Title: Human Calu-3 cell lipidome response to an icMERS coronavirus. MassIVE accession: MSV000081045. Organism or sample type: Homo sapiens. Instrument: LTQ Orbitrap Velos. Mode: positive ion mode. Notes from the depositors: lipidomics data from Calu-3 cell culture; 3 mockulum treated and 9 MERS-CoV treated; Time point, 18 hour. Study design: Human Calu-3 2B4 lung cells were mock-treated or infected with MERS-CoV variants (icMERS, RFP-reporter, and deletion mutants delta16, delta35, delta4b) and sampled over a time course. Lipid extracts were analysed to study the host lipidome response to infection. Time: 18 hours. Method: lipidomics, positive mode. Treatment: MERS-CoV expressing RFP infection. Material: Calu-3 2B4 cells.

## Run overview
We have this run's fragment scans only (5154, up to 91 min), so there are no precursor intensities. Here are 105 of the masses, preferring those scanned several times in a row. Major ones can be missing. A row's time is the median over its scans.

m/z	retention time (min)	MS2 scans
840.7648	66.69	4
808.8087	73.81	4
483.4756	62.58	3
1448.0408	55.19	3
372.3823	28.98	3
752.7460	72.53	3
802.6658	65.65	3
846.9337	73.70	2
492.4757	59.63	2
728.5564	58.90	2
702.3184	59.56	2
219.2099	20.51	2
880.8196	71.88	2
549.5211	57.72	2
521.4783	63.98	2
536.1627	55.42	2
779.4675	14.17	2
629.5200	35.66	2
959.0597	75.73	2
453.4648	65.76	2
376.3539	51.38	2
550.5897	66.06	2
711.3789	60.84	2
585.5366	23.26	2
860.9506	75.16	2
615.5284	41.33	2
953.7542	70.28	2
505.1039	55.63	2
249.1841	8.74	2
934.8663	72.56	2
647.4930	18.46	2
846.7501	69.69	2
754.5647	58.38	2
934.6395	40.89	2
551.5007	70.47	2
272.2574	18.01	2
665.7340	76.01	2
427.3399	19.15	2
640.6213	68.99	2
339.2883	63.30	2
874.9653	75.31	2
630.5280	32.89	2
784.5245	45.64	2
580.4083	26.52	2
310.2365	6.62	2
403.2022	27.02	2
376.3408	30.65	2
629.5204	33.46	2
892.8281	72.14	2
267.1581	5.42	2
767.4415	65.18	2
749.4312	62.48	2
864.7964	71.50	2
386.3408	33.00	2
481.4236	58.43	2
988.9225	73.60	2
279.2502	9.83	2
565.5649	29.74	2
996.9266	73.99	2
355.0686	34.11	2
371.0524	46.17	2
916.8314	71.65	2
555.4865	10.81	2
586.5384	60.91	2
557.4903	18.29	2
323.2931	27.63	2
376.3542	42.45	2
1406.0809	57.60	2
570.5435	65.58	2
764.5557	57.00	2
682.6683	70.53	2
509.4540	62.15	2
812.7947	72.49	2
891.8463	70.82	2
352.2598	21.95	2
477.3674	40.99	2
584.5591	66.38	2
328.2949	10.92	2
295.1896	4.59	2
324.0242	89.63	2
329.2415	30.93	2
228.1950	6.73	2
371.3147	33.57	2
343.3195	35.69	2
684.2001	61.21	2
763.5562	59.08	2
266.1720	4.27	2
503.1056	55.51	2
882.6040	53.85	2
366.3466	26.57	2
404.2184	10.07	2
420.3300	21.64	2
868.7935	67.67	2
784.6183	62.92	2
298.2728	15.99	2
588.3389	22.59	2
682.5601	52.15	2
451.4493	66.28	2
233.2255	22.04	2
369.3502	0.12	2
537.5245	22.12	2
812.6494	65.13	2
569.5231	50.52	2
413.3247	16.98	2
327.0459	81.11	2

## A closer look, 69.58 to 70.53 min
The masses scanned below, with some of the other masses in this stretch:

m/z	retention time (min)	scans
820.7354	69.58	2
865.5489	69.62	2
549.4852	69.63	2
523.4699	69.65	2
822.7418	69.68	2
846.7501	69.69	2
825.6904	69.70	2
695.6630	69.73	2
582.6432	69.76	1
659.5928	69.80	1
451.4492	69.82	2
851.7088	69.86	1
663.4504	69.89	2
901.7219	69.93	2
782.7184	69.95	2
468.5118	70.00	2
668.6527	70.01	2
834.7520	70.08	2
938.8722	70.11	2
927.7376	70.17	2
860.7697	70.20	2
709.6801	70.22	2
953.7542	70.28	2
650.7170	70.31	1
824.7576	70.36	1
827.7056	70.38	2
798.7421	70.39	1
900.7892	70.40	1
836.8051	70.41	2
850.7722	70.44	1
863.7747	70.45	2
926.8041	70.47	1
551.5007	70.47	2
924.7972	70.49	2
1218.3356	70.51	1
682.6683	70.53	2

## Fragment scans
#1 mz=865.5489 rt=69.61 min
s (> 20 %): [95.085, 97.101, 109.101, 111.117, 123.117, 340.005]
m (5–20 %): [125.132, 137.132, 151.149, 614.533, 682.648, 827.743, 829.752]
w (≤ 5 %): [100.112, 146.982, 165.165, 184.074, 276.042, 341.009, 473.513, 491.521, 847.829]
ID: Low-mass fragments fit 151.149 C11H19+, 137.132 C10H17+, 125.132 C9H17+, 123.117 C9H15+, 111.117 C8H15+, 109.101 C8H13+, 97.101 C7H13+, 95.085 C7H11+.

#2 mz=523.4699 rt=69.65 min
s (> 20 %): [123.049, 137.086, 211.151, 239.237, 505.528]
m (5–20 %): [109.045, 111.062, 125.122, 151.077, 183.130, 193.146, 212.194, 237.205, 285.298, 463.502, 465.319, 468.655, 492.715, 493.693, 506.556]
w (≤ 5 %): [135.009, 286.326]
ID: Ion formula C33H63O4+; adduct and structure open. This scan alone may not settle the call.

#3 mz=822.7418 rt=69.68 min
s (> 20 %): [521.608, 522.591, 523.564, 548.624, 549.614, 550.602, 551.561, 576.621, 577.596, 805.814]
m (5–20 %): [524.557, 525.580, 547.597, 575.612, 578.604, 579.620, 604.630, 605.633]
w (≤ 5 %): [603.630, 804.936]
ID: Ion formula probably C51H98NO6+. The selected precursor is its M+2 isotope peak.

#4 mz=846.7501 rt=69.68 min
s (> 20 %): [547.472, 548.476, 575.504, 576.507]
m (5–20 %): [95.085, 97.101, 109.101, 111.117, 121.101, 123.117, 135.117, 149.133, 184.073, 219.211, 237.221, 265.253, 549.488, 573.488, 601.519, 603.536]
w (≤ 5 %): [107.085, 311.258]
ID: [M+NH4]+ of TG 50:3, C53H96O6 (rule-based lipid annotation). Only the total of carbons and double bonds is known.
Peaks: 95.085 = C7H11+; 97.101 = C7H13+; 107.085 = C8H11+; 109.101 = C8H13+; 111.117 = C8H15+; 121.101 = C9H13+; 123.117 = C9H15+; 135.117 = C10H15+; 149.133 = C11H17+; 219.211 = C16H27+; 237.221 = C16H29O+; 265.253 = C18H33O+; 311.258 = C19H35O3+; 547.472 = C35H63O4+; 549.488 = C35H65O4+; 573.488 = C37H65O4+; 575.504 = C37H67O4+; 601.519 = C39H69O4+; 603.536 = C39H71O4+

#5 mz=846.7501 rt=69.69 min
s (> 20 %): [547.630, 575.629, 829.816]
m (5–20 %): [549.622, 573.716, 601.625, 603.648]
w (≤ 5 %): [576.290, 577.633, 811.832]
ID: Ion formula probably C53H100NO6+.

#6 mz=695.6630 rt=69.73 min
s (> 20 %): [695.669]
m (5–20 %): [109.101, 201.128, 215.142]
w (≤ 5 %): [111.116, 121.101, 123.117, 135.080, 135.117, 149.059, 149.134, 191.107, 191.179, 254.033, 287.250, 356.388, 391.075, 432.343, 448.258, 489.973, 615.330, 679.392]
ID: Ion formula probably C43H87N2O4+. This ion alone may not settle the call. Estimated probability 0.59.
Peaks: 109.101 = C8H13+; 111.116 = C8H15+; 121.101 = C9H13+; 123.117 = C9H15+; 135.080 = C9H11O+; 135.117 = C10H15+; 149.059 = C9H9O2+; 191.107 = C12H15O2+; 191.179 = C14H23+; 201.128 = C14H17O+; 215.142 = C15H19O+; 356.388 = C23H50NO+; 695.669 = C43H87N2O4+ precursor

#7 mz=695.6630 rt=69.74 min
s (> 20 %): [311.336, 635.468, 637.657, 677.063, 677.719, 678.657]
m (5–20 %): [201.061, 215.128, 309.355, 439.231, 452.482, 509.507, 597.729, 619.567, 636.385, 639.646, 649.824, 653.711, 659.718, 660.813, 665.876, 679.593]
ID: Ion formula probably C43H87N2O4+. This ion alone may not settle the call.

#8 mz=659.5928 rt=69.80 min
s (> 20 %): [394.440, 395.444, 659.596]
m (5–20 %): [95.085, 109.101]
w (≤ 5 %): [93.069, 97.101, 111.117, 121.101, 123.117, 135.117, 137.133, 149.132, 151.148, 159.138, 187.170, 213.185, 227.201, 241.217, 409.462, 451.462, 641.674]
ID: Ion formula probably C41H80NaO4+. This ion alone may not settle the call.

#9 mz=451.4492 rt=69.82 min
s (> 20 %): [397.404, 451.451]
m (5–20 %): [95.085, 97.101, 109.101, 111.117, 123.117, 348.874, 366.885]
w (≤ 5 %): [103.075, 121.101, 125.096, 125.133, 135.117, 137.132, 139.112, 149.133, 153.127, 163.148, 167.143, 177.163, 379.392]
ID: Tentative formulas, best first: C30H59O2+, score 0.71. Assuming C30H59O2+: fragment formulas: 397.404 C26H53O2+, 379.392 C26H51O+, 177.163 C13H21+, 167.143 C11H19O+, 153.127 C10H17O+, 149.133 C11H17+, 139.112 C9H15O+, 137.132 C10H17+, 135.117 C10H15+, 125.133 C9H17+, 123.117 C9H15+, 121.101 C9H13+, 111.117 C8H15+, 109.101 C8H13+, 103.075 C5H11O2+, 97.101 C7H13+, 95.085 C7H11+.

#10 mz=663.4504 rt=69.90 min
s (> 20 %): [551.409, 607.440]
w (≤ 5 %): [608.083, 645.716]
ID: Ion formula C42H64O4P+; adduct and structure open. This scan alone may not settle the call. Some main peaks are unassigned, so the spectrum may be mixed.

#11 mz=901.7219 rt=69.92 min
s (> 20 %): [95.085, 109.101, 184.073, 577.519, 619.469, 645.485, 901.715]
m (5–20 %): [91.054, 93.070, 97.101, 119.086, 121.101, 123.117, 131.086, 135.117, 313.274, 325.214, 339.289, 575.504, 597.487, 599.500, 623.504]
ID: Low-mass fragments fit 135.117 C10H15+, 131.086 C10H11+, 123.117 C9H15+, 121.101 C9H13+, 119.086 C9H11+, 109.101 C8H13+, 97.101 C7H13+, 95.085 C7H11+, 93.070 C7H9+, 91.054 C7H7+.

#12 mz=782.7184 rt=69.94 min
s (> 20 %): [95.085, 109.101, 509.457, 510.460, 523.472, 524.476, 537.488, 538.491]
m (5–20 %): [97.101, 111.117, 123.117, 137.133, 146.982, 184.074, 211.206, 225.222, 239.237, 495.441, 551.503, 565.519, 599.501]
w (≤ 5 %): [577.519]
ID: Lipid: TG 45:0 (C48H92O6, [M+NH4]+).
Peaks: 95.085 = C7H11+; 97.101 = C7H13+; 109.101 = C8H13+; 111.117 = C8H15+; 123.117 = C9H15+; 137.133 = C10H17+; 211.206 = C14H27O+; 225.222 = C15H29O+; 239.237 = C16H31O+; 495.441 = C31H59O4+; 509.457 = C32H61O4+; 523.472 = C33H63O4+; 537.488 = C34H65O4+; 551.503 = C35H67O4+; 565.519 = C36H69O4+

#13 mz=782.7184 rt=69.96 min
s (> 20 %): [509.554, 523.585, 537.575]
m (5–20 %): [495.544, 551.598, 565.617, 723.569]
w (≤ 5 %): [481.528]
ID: Ion formula probably C48H96NO6+.

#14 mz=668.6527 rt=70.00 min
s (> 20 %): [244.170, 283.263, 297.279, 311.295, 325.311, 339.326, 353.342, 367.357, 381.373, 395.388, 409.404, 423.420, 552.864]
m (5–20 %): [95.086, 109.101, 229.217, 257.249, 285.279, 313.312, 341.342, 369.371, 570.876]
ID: Ion C42H86NO4+, likely [M+NH4]+ of C42H82O4; structure open. Estimated probability 0.86.
Peaks: 95.086 = C7H11+; 109.101 = C8H13+; 229.217 = C14H29O2+; 257.249 = C16H33O2+; 283.263 = C18H35O2+; 285.279 = C18H37O2+; 297.279 = C19H37O2+; 311.295 = C20H39O2+; 313.312 = C20H41O2+; 325.311 = C21H41O2+; 339.326 = C22H43O2+; 341.342 = C22H45O2+; 353.342 = C23H45O2+; 367.357 = C24H47O2+; 369.371 = C24H49O2+; 381.373 = C25H49O2+; 395.388 = C26H51O2+; 409.404 = C27H53O2+; 423.420 = C28H55O2+

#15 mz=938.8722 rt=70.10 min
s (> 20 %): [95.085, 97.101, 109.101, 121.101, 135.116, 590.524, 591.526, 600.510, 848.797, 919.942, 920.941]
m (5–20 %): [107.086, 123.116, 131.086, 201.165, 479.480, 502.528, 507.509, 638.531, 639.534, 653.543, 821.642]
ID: Low-mass fragments fit 135.116 C10H15+, 131.086 C10H11+, 121.101 C9H13+, 109.101 C8H13+, 107.086 C8H11+, 97.101 C7H13+, 95.085 C7H11+.

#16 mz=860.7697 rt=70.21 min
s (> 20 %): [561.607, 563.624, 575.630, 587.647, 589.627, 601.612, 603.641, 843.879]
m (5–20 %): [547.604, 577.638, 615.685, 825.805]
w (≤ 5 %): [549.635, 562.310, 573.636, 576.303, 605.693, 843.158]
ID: Ion formula C54H102NO6+; adduct and structure open. This scan alone may not settle the call.

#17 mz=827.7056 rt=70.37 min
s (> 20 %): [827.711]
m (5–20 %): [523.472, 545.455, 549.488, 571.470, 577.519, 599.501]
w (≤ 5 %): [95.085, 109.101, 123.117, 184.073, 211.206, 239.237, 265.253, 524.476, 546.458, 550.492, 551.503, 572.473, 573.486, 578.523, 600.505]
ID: Ion C51H96NaO6+, likely [M+Na]+ of C51H96O6; structure open. Estimated probability 0.97. Class: Glycerolipids.
Peaks: 95.085 = C7H11+; 109.101 = C8H13+; 123.117 = C9H15+; 211.206 = C14H27O+; 239.237 = C16H31O+; 265.253 = C18H33O+; 571.470 = C35H64NaO4+; 599.501 = C37H68NaO4+; 827.711 = C51H96NaO6+ precursor

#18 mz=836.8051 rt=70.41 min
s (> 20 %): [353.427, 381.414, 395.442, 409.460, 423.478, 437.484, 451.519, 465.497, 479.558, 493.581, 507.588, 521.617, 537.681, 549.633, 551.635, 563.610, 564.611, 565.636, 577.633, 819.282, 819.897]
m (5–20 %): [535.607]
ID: Ion formula probably C53H106NO5+. This scan alone may not settle the call. Some main peaks are unassigned, so the spectrum may be mixed.

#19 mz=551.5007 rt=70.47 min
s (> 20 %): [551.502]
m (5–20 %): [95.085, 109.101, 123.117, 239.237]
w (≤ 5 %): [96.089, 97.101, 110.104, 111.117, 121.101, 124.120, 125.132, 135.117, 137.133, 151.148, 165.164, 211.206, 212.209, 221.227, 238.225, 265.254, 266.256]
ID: Ion formula probably C35H67O4+. This scan alone may not settle the call. Estimated probability 0.88.
Peaks: 95.085 = C7H11+; 97.101 = C7H13+; 109.101 = C8H13+; 111.117 = C8H15+; 121.101 = C9H13+; 123.117 = C9H15+; 125.132 = C9H17+; 135.117 = C10H15+; 137.133 = C10H17+; 151.148 = C11H19+; 165.164 = C12H21+; 211.206 = C14H27O+; 221.227 = C16H29+; 239.237 = C16H31O+; 265.254 = C18H33O+; 551.502 = C35H67O4+ precursor

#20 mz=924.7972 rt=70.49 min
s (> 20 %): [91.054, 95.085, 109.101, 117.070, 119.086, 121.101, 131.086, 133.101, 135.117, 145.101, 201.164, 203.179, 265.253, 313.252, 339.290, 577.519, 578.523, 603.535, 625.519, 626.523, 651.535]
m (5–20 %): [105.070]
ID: triacylglycerol; TG 56:6; C59H102O6; [M+NH4]+.
Peaks: 91.054 = C7H7+; 95.085 = C7H11+; 105.070 = C8H9+; 109.101 = C8H13+; 117.070 = C9H9+; 119.086 = C9H11+; 121.101 = C9H13+; 131.086 = C10H11+; 133.101 = C10H13+; 135.117 = C10H15+; 145.101 = C11H13+; 201.164 = C15H21+; 203.179 = C15H23+; 265.253 = C18H33O+; 313.252 = C22H33O+; 339.290 = C21H39O3+; 577.519 = C37H69O4+; 603.535 = C39H71O4+; 625.519 = C41H69O4+; 651.535 = C43H71O4+

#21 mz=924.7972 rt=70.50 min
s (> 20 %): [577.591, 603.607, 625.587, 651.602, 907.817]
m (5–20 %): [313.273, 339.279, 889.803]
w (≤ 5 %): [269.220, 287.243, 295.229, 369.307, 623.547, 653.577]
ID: Ion formula C59H106NO6+; adduct and structure open.

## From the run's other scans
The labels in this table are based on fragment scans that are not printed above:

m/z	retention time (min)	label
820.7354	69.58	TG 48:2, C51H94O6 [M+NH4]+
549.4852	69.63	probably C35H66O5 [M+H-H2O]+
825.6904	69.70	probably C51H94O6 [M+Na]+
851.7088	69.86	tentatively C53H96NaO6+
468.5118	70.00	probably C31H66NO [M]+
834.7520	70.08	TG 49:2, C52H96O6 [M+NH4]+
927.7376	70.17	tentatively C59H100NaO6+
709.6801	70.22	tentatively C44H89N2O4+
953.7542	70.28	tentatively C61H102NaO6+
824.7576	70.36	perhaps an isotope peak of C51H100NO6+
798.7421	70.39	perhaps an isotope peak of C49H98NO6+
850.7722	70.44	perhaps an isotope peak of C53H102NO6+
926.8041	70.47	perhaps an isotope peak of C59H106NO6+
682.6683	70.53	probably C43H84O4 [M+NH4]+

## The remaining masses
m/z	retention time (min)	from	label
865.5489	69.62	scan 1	unknown
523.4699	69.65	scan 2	probably C33H63O4+
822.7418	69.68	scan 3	perhaps an isotope peak of C51H98NO6+
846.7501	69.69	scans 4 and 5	TG 50:3, C53H96O6 [M+NH4]+
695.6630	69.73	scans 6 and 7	tentatively C43H87N2O4+
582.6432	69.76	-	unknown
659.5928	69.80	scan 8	tentatively C41H80NaO4+
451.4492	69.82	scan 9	unknown
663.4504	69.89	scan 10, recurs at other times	probably C42H64O4P+ (the spectrum may be mixed) (perhaps background, or a peak's tail)
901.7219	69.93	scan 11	unknown
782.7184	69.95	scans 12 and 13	TG 45:0, C48H92O6 [M+NH4]+
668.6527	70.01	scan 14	probably C42H82O4 [M+NH4]+
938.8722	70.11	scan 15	unknown
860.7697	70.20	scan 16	probably C54H102NO6+
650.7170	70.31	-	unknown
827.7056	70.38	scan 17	probably C51H96O6 [M+Na]+
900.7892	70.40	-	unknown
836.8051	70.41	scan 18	tentatively C53H106NO5+ (the spectrum may be mixed)
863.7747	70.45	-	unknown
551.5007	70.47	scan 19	tentatively C35H67O4+
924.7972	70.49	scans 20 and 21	TG 56:6, C59H102O6 [M+NH4]+
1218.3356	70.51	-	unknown